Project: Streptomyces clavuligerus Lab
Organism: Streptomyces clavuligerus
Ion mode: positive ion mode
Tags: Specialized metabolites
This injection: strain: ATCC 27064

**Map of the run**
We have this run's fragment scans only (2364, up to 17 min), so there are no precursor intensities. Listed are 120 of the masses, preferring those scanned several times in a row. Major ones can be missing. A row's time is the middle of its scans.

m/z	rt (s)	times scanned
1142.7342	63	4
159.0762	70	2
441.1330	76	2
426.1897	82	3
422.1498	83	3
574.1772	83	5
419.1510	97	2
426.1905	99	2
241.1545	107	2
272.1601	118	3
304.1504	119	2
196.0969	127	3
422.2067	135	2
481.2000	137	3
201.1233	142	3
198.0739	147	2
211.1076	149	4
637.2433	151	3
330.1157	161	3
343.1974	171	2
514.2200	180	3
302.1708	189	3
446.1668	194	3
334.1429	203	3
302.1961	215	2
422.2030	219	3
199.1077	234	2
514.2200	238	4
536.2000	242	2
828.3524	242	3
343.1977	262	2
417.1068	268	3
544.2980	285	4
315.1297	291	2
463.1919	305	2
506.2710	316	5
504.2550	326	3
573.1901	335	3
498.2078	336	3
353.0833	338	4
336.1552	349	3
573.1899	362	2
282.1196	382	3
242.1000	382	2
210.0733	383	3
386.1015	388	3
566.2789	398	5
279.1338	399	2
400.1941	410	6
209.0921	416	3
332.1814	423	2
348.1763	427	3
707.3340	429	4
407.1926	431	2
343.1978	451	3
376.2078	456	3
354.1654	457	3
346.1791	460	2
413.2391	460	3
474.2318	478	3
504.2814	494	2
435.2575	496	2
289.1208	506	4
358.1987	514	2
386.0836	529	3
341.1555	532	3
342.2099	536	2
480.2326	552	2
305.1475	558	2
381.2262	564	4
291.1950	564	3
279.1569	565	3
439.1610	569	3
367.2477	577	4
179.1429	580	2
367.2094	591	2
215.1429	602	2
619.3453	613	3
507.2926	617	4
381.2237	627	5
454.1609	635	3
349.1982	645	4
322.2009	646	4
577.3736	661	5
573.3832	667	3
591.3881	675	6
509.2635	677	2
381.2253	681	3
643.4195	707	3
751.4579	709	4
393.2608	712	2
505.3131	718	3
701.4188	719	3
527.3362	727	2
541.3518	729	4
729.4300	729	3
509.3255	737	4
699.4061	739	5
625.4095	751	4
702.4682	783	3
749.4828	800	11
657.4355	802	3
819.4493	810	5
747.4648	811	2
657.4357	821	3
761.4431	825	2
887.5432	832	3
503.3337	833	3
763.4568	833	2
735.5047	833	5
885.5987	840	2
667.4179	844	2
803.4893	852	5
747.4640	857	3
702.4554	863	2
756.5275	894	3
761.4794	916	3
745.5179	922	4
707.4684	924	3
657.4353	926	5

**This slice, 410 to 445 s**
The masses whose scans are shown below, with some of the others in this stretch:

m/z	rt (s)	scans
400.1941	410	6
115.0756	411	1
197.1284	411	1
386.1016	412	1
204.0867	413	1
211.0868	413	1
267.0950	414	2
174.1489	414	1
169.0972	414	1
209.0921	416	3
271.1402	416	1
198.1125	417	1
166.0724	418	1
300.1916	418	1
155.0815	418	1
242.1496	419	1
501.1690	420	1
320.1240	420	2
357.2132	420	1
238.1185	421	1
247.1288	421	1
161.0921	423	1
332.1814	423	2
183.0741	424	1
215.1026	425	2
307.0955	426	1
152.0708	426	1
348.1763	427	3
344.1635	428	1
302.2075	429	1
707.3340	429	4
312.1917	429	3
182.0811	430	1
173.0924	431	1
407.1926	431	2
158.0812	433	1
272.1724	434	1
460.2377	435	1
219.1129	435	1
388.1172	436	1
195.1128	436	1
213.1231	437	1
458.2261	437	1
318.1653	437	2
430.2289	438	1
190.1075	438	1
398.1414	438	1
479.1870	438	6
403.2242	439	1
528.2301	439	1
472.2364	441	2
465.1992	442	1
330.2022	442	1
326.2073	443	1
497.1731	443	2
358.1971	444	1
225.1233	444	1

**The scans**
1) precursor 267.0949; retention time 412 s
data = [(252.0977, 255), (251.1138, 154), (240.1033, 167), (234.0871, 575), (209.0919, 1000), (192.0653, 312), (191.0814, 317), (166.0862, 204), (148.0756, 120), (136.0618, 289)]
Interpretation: Likely formula C10H16N2O5 ([M+Na]+, ion C10H16N2NaO5+). Estimated probability 0.90. Class: Carboxylic acids and derivatives. Another ion of the same compound would help confirm this.
Assigned peaks: 209.0919: C10H13N2O3+; 192.0653: C10H10NO3+; 191.0814: C10H11N2O2+; 166.0862: C9H12NO2+; 148.0756: C9H10NO+

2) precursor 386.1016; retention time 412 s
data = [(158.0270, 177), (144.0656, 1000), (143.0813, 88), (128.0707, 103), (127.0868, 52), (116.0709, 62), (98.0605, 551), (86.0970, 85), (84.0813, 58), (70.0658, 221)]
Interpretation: Likely formula C15H19N3O7S ([M+H]+, ion C15H20N3O7S+). Estimated probability 0.79.
Assigned peaks: 158.0270: C6H8NO2S+; 144.0656: C6H10NO3+; 143.0813: C6H11N2O2+; 128.0707: C6H10NO2+; 127.0868: C6H11N2O+; 116.0709: C5H10NO2+; 98.0605: C5H8NO+; 86.0970: C5H12N+; 84.0813: C5H10N+; 70.0658: C4H8N+
Chance of each structure for C15H19N3O7S [M+H]+: NC(CCCC(=O)NC1C(=O)N2C(C(=O)O)=C(C3CO3)CSC12)C(=O)O: 14%; CC1(NC(=O)CCCC(N)C(=O)O)C(=O)N2C(C(=O)O)=C(C=O)CSC21: 7%; COC1(NC(=O)CCCC(N)C(=O)O)C(=O)N2C3=C(COC3=O)CSC21: 4%; other: 75%

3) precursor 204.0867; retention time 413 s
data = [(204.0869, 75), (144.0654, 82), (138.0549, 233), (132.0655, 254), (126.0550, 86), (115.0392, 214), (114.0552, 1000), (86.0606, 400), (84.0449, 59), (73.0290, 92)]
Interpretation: Ion formula C8H14NO5+; adduct and structure open. Estimated probability 1.00.
Assigned peaks: 204.0869: C8H14NO5+ precursor; 144.0654: C6H10NO3+; 138.0549: C7H8NO2+; 132.0655: C5H10NO3+; 126.0550: C6H8NO2+; 115.0392: C5H7O3+; 114.0552: C5H8NO2+; 86.0606: C4H8NO+; 84.0449: C4H6NO+; 73.0290: C3H5O2+

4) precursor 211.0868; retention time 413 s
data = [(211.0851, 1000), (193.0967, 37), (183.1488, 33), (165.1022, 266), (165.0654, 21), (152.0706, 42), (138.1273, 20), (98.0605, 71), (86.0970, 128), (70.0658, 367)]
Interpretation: Fragments with one fitting formula: 86.0970 C5H12N+. Commonly read as 86.0970 (leucine or isoleucine immonium), though other structures fit.

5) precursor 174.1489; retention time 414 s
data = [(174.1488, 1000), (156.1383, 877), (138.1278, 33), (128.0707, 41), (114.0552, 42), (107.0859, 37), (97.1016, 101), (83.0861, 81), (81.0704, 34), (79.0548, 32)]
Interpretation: Likely formula C9H19NO2 ([M+H]+, ion C9H20NO2+). Estimated probability 1.00. Class: Fatty Acyls.
Assigned peaks: 174.1488: C9H20NO2+ precursor; 156.1383: C9H18NO+; 107.0859: C8H11+; 97.1016: C7H13+; 83.0861: C6H11+
Chance of each structure for C9H19NO2 [M+H]+: 8-(methylamino)octanoic acid, CNCCCCCCCC(=O)O: 24%; other: 76%

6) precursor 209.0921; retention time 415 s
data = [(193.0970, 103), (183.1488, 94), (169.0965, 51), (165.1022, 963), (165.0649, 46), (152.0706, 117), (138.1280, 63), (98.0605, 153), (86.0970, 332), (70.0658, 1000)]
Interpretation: Best ion formula, uncertain: C10H13N2O3+. Estimated probability 0.78.
Assigned peaks: 165.1022: C9H13N2O+; 152.0706: C8H10NO2+; 98.0605: C5H8NO+; 70.0658: C4H8N+

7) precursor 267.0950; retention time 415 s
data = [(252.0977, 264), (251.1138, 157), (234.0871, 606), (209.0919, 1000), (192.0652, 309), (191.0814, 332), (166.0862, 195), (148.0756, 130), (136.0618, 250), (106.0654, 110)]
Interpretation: Likely formula C10H16N2O5 ([M+Na]+, ion C10H16N2NaO5+). Estimated probability 0.85. Class: Carboxylic acids and derivatives. Another ion of the same compound would help confirm this.
Assigned peaks: 209.0919: C10H13N2O3+; 192.0652: C10H10NO3+; 191.0814: C10H11N2O2+; 166.0862: C9H12NO2+; 148.0756: C9H10NO+; 106.0654: C7H8N+

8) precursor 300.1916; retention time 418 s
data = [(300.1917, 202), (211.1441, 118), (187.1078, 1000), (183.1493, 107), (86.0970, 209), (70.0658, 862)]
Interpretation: Likely formula C14H25N3O4 ([M+H]+, ion C14H26N3O4+). Estimated probability 1.00. Class: Carboxylic acids and derivatives.
Assigned peaks: 300.1917: C14H26N3O4+ precursor; 211.1441: C11H19N2O2+; 187.1078: C8H15N2O3+; 183.1493: C10H19N2O+; 86.0970: C5H12N+; 70.0658: C4H8N+
Chance of each structure for C14H25N3O4 [M+H]+: Ile-Pro-Ala, CCC(C)C(N)C(=O)N1CCCC1C(=O)NC(C)C(=O)O: 16%; Leu-Pro-Ala, CC(C)CC(N)C(=O)N1CCCC1C(=O)NC(C)C(=O)O: 11%; other: 73%

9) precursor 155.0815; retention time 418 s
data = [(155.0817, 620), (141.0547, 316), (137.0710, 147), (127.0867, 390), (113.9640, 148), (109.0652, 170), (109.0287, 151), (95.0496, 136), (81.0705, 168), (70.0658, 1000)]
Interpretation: Ion formula C7H11N2O2+; adduct and structure open. Estimated probability 0.99.
Assigned peaks: 155.0817: C7H11N2O2+ precursor; 137.0710: C7H9N2O+; 127.0867: C6H11N2O+; 109.0287: C6H5O2+; 95.0496: C6H7O+; 81.0705: C6H9+; 70.0658: C4H8N+
Chance of each structure for C7H10N2O2 [M+H]+: Cyclo-prolylglycine, O=C1NCC(=O)N2CCCC12: 26%; 3-propan-2-ylidenepiperazine-2,5-dione, CC(C)=C1NC(=O)CNC1=O: 5%; other: 69%

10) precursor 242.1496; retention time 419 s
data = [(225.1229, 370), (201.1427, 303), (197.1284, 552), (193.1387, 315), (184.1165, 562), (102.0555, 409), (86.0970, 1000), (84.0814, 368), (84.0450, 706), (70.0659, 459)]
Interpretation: Best ion formula, uncertain: C11H20N3O3+. Estimated probability 0.59.
Assigned peaks: 225.1229: C11H17N2O3+; 197.1284: C10H17N2O2+; 102.0555: C4H8NO2+; 86.0970: C5H12N+; 84.0814: C5H10N+; 84.0450: C4H6NO+; 70.0659: C4H8N+

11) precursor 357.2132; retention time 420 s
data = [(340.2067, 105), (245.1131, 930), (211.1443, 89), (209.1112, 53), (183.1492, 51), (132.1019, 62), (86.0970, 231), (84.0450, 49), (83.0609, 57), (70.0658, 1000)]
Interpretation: Likely formula C16H28N4O5 ([M+H]+, ion C16H29N4O5+). Estimated probability 0.95.
Assigned peaks: 245.1131: C10H17N2O5+; 211.1443: C11H19N2O2+; 183.1492: C10H19N2O+; 132.1019: C6H14NO2+; 86.0970: C5H12N+; 84.0450: C4H6NO+; 83.0609: C4H7N2+; 70.0658: C4H8N+

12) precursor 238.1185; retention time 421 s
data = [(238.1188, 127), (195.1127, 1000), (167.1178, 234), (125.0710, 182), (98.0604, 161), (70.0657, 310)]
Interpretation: Ion formula C11H16N3O3+; adduct and structure open. Estimated probability 0.91.
Assigned peaks: 238.1188: C11H16N3O3+ precursor; 195.1127: C10H15N2O2+; 167.1178: C9H15N2O+; 125.0710: C6H9N2O+; 98.0604: C5H8NO+; 70.0657: C4H8N+

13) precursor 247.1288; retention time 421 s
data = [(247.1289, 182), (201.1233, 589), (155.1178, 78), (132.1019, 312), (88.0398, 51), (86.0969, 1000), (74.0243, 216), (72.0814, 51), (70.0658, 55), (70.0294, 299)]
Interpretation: Likely formula C10H18N2O5 ([M+H]+, ion C10H19N2O5+). Estimated probability 0.99.
Assigned peaks: 247.1289: C10H19N2O5+ precursor; 201.1233: C9H17N2O3+; 155.1178: C8H15N2O+; 132.1019: C6H14NO2+; 88.0398: C3H6NO2+; 86.0969: C5H12N+; 74.0243: C2H4NO2+; 72.0814: C4H10N+; 70.0658: C4H8N+; 70.0294: C3H4NO+
Chance of each structure for C10H18N2O5 [M+H]+: beta-Aspartylleucine, CC(C)CC(NC(=O)CC(N)C(=O)O)C(=O)O: 34%; Asp-Ile, CCC(C)C(NC(=O)C(N)CC(=O)O)C(=O)O: 3%; other: 63%

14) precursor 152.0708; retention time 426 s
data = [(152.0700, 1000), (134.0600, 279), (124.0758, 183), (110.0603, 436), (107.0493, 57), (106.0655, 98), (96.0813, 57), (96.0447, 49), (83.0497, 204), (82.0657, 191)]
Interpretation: Ion formula C8H10NO2+; adduct and structure open. A better scan would help confirm this. Estimated probability 0.92.
Assigned peaks: 152.0700: C8H10NO2+ precursor; 134.0600: C8H8NO+; 124.0758: C7H10NO+; 110.0603: C6H8NO+; 107.0493: C7H7O+; 106.0655: C7H8N+; 96.0813: C6H10N+; 96.0447: C5H6NO+; 83.0497: C5H7O+; 82.0657: C5H8N+

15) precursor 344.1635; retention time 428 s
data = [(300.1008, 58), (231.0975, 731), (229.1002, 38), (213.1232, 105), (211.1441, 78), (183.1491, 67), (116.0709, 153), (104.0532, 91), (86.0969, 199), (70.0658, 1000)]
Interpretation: Tentatively Met-Pro-Pro, CSCCC(N)C(=O)N1CCCC1C(=O)N1CCCC1C(=O)O or a related isomer (C15H25N3O4S, [M+H]+). Estimated probability 0.52. Class: Polypeptides.
Assigned peaks: 300.1008: C12H18N3O4S+; 213.1232: C10H17N2O3+; 211.1441: C11H19N2O2+; 183.1491: C10H19N2O+; 116.0709: C5H10NO2+; 104.0532: C4H10NS+; 86.0969: C5H12N+; 70.0658: C4H8N+
Chance of each structure for C15H25N3O4S [M+H]+: Met-Pro-Pro, CSCCC(N)C(=O)N1CCCC1C(=O)N1CCCC1C(=O)O: 44%; other: 56%

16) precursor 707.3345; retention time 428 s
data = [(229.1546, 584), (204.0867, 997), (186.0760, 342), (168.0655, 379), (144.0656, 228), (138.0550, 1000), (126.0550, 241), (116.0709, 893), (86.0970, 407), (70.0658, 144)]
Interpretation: Likely formula C30H50N4O15 ([M+H]+, ion C30H51N4O15+). Estimated probability 0.80.
Assigned peaks: 229.1546: C11H21N2O3+; 204.0867: C8H14NO5+; 186.0760: C8H12NO4+; 168.0655: C8H10NO3+; 144.0656: C6H10NO3+; 138.0550: C7H8NO2+; 126.0550: C6H8NO2+; 116.0709: C5H10NO2+; 86.0970: C5H12N+; 70.0658: C4H8N+

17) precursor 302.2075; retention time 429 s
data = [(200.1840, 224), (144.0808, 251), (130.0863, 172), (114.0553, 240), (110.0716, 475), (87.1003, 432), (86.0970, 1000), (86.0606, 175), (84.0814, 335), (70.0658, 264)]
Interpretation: Likely formula C14H27N3O4 ([M+H]+, ion C14H28N3O4+). Estimated probability 0.98.
Assigned peaks: 144.0808: C10H10N+; 130.0863: C6H12NO2+; 114.0553: C5H8NO2+; 110.0716: C5H8N3+; 86.0970: C5H12N+; 86.0606: C4H8NO+; 84.0814: C5H10N+; 70.0658: C4H8N+

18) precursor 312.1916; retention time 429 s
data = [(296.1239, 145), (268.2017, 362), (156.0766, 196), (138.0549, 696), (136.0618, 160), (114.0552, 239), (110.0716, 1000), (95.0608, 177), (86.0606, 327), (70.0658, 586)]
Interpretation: Likely formula C15H25N3O4 ([M+H]+, ion C15H26N3O4+). Estimated probability 0.85.
Assigned peaks: 268.2017: C14H26N3O2+; 156.0766: C6H10N3O2+; 138.0549: C7H8NO2+; 114.0552: C5H8NO2+; 110.0716: C5H8N3+; 95.0608: C5H7N2+; 86.0606: C4H8NO+; 70.0658: C4H8N+

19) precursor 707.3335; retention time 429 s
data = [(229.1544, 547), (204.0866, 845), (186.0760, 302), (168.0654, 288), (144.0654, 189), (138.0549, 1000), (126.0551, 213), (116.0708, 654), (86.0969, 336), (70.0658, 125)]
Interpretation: Likely formula C30H50N4O15 ([M+H]+, ion C30H51N4O15+). Estimated probability 0.80.
Assigned peaks: 229.1544: C11H21N2O3+; 204.0866: C8H14NO5+; 186.0760: C8H12NO4+; 168.0654: C8H10NO3+; 144.0654: C6H10NO3+; 138.0549: C7H8NO2+; 126.0551: C6H8NO2+; 116.0708: C5H10NO2+; 86.0969: C5H12N+; 70.0658: C4H8N+

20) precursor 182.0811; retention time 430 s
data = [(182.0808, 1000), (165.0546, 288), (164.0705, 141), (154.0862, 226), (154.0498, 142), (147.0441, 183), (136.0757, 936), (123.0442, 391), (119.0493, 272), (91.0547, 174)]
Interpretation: Formula C9H11NO3, ion [M+H]+. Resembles Tyrosine (NC(Cc1ccc(O)cc1)C(=O)O) but not peak for peak; possibly an isomer. Belongs to Carboxylic acids and derivatives.
Assigned peaks: 182.0808: C9H12NO3+ precursor; 165.0546: C9H9O3+; 147.0441: C9H7O2+; 136.0757: C8H10NO+; 123.0442: C7H7O2+; 119.0493: C8H7O+; 91.0547: C7H7+

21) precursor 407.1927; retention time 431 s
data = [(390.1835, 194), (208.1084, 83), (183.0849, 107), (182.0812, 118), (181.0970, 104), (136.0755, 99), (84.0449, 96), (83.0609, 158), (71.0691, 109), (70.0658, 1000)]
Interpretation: Tentatively Gln-Pro-Tyr, NC(=O)CCC(N)C(=O)N1CCCC1C(=O)NC(Cc1ccc(O)cc1)C(=O)O or a related isomer (C19H26N4O6, [M+H]+). Estimated probability 0.51.
Assigned peaks: 208.1084: C10H14N3O2+; 182.0812: C9H12NO3+; 181.0970: C9H13N2O2+; 136.0755: C8H10NO+; 84.0449: C4H6NO+; 83.0609: C4H7N2+; 70.0658: C4H8N+
Chance of each structure for C19H26N4O6 [M+H]+: Gln-Pro-Tyr, NC(=O)CCC(N)C(=O)N1CCCC1C(=O)NC(Cc1ccc(O)cc1)C(=O)O: 20%; other: 80%

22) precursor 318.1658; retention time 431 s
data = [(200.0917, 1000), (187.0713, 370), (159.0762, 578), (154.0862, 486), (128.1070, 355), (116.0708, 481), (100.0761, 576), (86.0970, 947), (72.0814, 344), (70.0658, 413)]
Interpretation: Best ion formula, uncertain: C13H24N3O6+. Estimated probability 0.81.
Assigned peaks: 200.0917: C9H14NO4+; 187.0713: C7H11N2O4+; 159.0762: C6H11N2O3+; 154.0862: C8H12NO2+; 128.1070: C7H14NO+; 116.0708: C5H10NO2+; 100.0761: C5H10NO+; 86.0970: C5H12N+; 72.0814: C4H10N+; 70.0658: C4H8N+
Chance of each structure for C13H23N3O6 [M+H]+: Gly-Glu-Leu, CC(C)CC(NC(=O)C(CCC(=O)O)NC(=O)CN)C(=O)O: 19%; Asp-Ala-Ile, CCC(C)C(NC(=O)C(C)NC(=O)C(N)CC(=O)O)C(=O)O: 8%; Gly-Glu-Ile, CCC(C)C(NC(=O)C(CCC(=O)O)NC(=O)CN)C(=O)O: 6%; Ala-Asp-Ile, CCC(C)C(NC(=O)C(CC(=O)O)NC(=O)C(C)N)C(=O)O: 4%; Asp-Ala-Leu, CC(C)CC(NC(=O)C(C)NC(=O)C(N)CC(=O)O)C(=O)O: 4%; other: 59%

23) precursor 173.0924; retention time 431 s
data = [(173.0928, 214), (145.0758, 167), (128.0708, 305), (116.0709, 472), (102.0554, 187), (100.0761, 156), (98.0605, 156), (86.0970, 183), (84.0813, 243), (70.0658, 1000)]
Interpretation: Likely formula C7H12N2O3 ([M+H]+, ion C7H13N2O3+). Estimated probability 0.85. Class: Carboxylic acids and derivatives.
Assigned peaks: 173.0928: C7H13N2O3+ precursor; 128.0708: C6H10NO2+; 116.0709: C5H10NO2+; 102.0554: C4H8NO2+; 100.0761: C5H10NO+; 98.0605: C5H8NO+; 86.0970: C5H12N+; 84.0813: C5H10N+; 70.0658: C4H8N+
Chance of each structure for C7H12N2O3 [M+H]+: Glycyl-L-proline, NCC(=O)N1CCCC1C(=O)O: 17%; other: 83%

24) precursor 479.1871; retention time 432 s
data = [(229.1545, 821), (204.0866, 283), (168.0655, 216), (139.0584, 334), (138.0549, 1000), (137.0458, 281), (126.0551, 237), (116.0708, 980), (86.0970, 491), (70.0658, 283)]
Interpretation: Best ion formula, uncertain: C19H31N2O12+. Estimated probability 0.81.
Assigned peaks: 229.1545: C11H21N2O3+; 204.0866: C8H14NO5+; 168.0655: C8H10NO3+; 138.0549: C7H8NO2+; 126.0551: C6H8NO2+; 116.0708: C5H10NO2+; 86.0970: C5H12N+; 70.0658: C4H8N+

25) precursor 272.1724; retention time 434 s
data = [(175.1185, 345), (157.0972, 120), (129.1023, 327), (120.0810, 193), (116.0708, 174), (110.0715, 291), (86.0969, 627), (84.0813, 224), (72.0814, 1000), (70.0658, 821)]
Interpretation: Best ion formula, uncertain: C11H22N5O3+. Estimated probability 0.74.
Assigned peaks: 175.1185: C6H15N4O2+; 157.0972: C7H13N2O2+; 129.1023: C6H13N2O+; 120.0810: C8H10N+; 116.0708: C5H10NO2+; 110.0715: C5H8N3+; 86.0969: C5H12N+; 84.0813: C5H10N+; 72.0814: C4H10N+; 70.0658: C4H8N+

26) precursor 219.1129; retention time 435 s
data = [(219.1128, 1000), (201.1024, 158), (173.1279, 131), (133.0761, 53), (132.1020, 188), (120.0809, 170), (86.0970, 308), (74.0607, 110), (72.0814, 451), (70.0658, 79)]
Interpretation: Ion formula C12H15N2O2+; adduct and structure open. Estimated probability 0.98.
Assigned peaks: 219.1128: C12H15N2O2+ precursor; 201.1024: C12H13N2O+; 133.0761: C8H9N2+; 120.0809: C8H10N+; 74.0607: C3H8NO+; 72.0814: C4H10N+; 70.0658: C4H8N+

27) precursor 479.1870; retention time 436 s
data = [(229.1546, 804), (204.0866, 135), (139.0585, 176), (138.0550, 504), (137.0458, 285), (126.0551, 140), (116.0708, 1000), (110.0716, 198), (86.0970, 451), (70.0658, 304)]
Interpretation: Best ion formula, uncertain: C19H31N2O12+. Estimated probability 0.81.
Assigned peaks: 229.1546: C11H21N2O3+; 204.0866: C8H14NO5+; 138.0550: C7H8NO2+; 126.0551: C6H8NO2+; 116.0708: C5H10NO2+; 86.0970: C5H12N+; 70.0658: C4H8N+

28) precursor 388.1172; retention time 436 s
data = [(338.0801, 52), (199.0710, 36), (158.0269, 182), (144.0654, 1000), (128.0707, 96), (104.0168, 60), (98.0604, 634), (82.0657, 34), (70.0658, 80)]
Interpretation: Likely formula C15H21N3O7S ([M+H]+, ion C15H22N3O7S+). Estimated probability 0.99.
Assigned peaks: 338.0801: C14H16N3O5S+; 158.0269: C6H8NO2S+; 144.0654: C6H10NO3+; 128.0707: C6H10NO2+; 104.0168: C3H6NOS+; 98.0604: C5H8NO+; 70.0658: C4H8N+

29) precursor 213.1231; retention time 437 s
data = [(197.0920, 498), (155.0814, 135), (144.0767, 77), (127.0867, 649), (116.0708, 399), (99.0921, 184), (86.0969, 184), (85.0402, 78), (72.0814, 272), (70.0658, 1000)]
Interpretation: Ion formula C10H17N2O3+; adduct and structure open. Estimated probability 0.98. Class: Carboxylic acids and derivatives.
Assigned peaks: 197.0920: C9H13N2O3+; 155.0814: C7H11N2O2+; 127.0867: C6H11N2O+; 116.0708: C5H10NO2+; 99.0921: C5H11N2+; 86.0969: C5H12N+; 85.0402: C3H5N2O+; 72.0814: C4H10N+; 70.0658: C4H8N+
Chance of each structure for C10H16N2O3 [M+H]+: Pro-Pro, O=C(O)C1CCCN1C(=O)C1CCCN1: 10%; other: 90%

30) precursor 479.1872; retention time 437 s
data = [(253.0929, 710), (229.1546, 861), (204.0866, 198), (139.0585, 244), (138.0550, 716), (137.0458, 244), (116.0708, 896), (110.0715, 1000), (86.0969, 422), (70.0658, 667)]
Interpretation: Likely formula C19H30N2O12 ([M+H]+, ion C19H31N2O12+). Estimated probability 0.79.
Assigned peaks: 253.0929: C9H17O8+; 229.1546: C11H21N2O3+; 204.0866: C8H14NO5+; 138.0550: C7H8NO2+; 116.0708: C5H10NO2+; 86.0969: C5H12N+; 70.0658: C4H8N+

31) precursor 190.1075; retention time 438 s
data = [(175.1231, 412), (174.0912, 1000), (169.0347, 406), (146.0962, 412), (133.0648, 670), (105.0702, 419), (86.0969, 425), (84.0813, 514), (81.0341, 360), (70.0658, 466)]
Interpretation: Best ion formula, uncertain: C8H16NO4+. The call may need more than this one scan. Some main peaks are unassigned, so the spectrum may be mixed.

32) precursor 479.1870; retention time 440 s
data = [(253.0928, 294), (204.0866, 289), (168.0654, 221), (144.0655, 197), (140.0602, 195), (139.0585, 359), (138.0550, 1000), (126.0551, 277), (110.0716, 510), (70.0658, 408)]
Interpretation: Likely formula C19H30N2O12 ([M+H]+, ion C19H31N2O12+). Estimated probability 0.80.
Assigned peaks: 253.0928: C9H17O8+; 204.0866: C8H14NO5+; 168.0654: C8H10NO3+; 144.0655: C6H10NO3+; 138.0550: C7H8NO2+; 126.0551: C6H8NO2+; 70.0658: C4H8N+

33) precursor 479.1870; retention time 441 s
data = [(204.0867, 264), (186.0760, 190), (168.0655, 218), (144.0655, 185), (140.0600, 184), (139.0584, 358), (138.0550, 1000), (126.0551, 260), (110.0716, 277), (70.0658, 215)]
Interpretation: Likely formula C19H30N2O12 ([M+H]+, ion C19H31N2O12+). Estimated probability 0.80.
Assigned peaks: 204.0867: C8H14NO5+; 186.0760: C8H12NO4+; 168.0655: C8H10NO3+; 144.0655: C6H10NO3+; 138.0550: C7H8NO2+; 126.0551: C6H8NO2+; 70.0658: C4H8N+

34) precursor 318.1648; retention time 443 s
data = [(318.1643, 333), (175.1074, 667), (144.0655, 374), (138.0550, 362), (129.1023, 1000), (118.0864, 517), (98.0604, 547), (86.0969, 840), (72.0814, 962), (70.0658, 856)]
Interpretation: Best ion formula, uncertain: C13H24N3O6+. A better scan would help confirm this. Estimated probability 0.71.
Assigned peaks: 318.1643: C13H24N3O6+ precursor; 175.1074: C7H15N2O3+; 144.0655: C6H10NO3+; 138.0550: C7H8NO2+; 129.1023: C6H13N2O+; 118.0864: C5H12NO2+; 98.0604: C5H8NO+; 86.0969: C5H12N+; 72.0814: C4H10N+; 70.0658: C4H8N+
Chance of each structure for C13H23N3O6 [M+H]+: Gly-Glu-Leu, CC(C)CC(NC(=O)C(CCC(=O)O)NC(=O)CN)C(=O)O: 12%; Asp-Ala-Ile, CCC(C)C(NC(=O)C(C)NC(=O)C(N)CC(=O)O)C(=O)O: 5%; Gly-Glu-Ile, CCC(C)C(NC(=O)C(CCC(=O)O)NC(=O)CN)C(=O)O: 4%; Ala-Asp-Ile, CCC(C)C(NC(=O)C(CC(=O)O)NC(=O)C(C)N)C(=O)O: 3%; other: 76%

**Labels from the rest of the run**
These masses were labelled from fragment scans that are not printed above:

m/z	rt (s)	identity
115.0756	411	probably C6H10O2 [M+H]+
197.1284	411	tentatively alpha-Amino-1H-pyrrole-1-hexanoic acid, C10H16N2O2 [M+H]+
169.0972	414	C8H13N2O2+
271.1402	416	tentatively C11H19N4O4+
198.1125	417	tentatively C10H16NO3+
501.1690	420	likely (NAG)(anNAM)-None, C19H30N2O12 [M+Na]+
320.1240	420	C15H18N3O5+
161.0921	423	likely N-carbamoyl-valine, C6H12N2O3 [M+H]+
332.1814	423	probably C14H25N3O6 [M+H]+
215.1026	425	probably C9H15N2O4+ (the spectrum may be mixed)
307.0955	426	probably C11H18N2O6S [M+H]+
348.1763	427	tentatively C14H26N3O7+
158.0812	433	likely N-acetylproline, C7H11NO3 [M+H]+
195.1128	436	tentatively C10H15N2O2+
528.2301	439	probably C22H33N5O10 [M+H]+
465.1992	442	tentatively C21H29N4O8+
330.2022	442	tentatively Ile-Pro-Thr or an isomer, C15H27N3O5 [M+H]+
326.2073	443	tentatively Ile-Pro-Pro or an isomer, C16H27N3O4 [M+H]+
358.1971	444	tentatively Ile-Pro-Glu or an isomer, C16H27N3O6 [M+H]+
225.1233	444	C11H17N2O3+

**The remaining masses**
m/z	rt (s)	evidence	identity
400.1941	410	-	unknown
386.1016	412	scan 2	probably C15H19N3O7S [M+H]+
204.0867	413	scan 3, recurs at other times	C8H14NO5+ (perhaps background, or a peak's tail)
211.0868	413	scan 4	unknown
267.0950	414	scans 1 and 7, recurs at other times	probably C10H16N2O5 [M+Na]+ (perhaps background, or a peak's tail)
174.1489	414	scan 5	probably C9H19NO2 [M+H]+
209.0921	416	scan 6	tentatively C10H13N2O3+
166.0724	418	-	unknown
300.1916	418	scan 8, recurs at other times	probably C14H25N3O4 [M+H]+ (perhaps background, or a peak's tail)
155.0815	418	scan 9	C7H11N2O2+
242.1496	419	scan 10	tentatively C11H20N3O3+
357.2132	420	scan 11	probably C16H28N4O5 [M+H]+
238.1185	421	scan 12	C11H16N3O3+
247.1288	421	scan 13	probably C10H18N2O5 [M+H]+
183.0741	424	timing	probably [M+Na]+ of the molecule that gives 161.0921 (likely N-carbamoyl-valine)
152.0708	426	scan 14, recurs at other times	probably C8H10NO2+ (perhaps background, or a peak's tail)
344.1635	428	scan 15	tentatively Met-Pro-Pro or an isomer, C15H25N3O4S [M+H]+
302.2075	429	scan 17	probably C14H27N3O4 [M+H]+
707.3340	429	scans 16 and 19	probably C30H50N4O15 [M+H]+
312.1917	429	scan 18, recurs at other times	probably C15H25N3O4 [M+H]+ (perhaps background, or a peak's tail)
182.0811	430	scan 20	tentatively Tyrosine or an isomer, C9H11NO3 [M+H]+
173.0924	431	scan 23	probably C7H12N2O3 [M+H]+
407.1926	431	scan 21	tentatively Gln-Pro-Tyr or an isomer, C19H26N4O6 [M+H]+
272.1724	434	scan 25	tentatively C11H22N5O3+
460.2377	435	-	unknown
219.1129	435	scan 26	C12H15N2O2+
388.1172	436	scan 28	probably C15H21N3O7S [M+H]+
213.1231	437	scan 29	C10H17N2O3+
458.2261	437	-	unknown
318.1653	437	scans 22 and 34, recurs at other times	tentatively C13H24N3O6+ (perhaps background, or a peak's tail)
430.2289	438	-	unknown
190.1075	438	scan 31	tentatively C8H16NO4+ (the spectrum may be mixed)
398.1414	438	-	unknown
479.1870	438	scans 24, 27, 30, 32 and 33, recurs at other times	probably C19H30N2O12 [M+H]+ (perhaps background, or a peak's tail)
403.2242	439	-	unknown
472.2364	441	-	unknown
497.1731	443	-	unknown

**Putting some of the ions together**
- At 423 s, 2 masses probably come from one molecule, likely N-carbamoyl-valine (C6H12N2O3): 161.0921 [M+H]+ and 183.0741 [M+Na]+.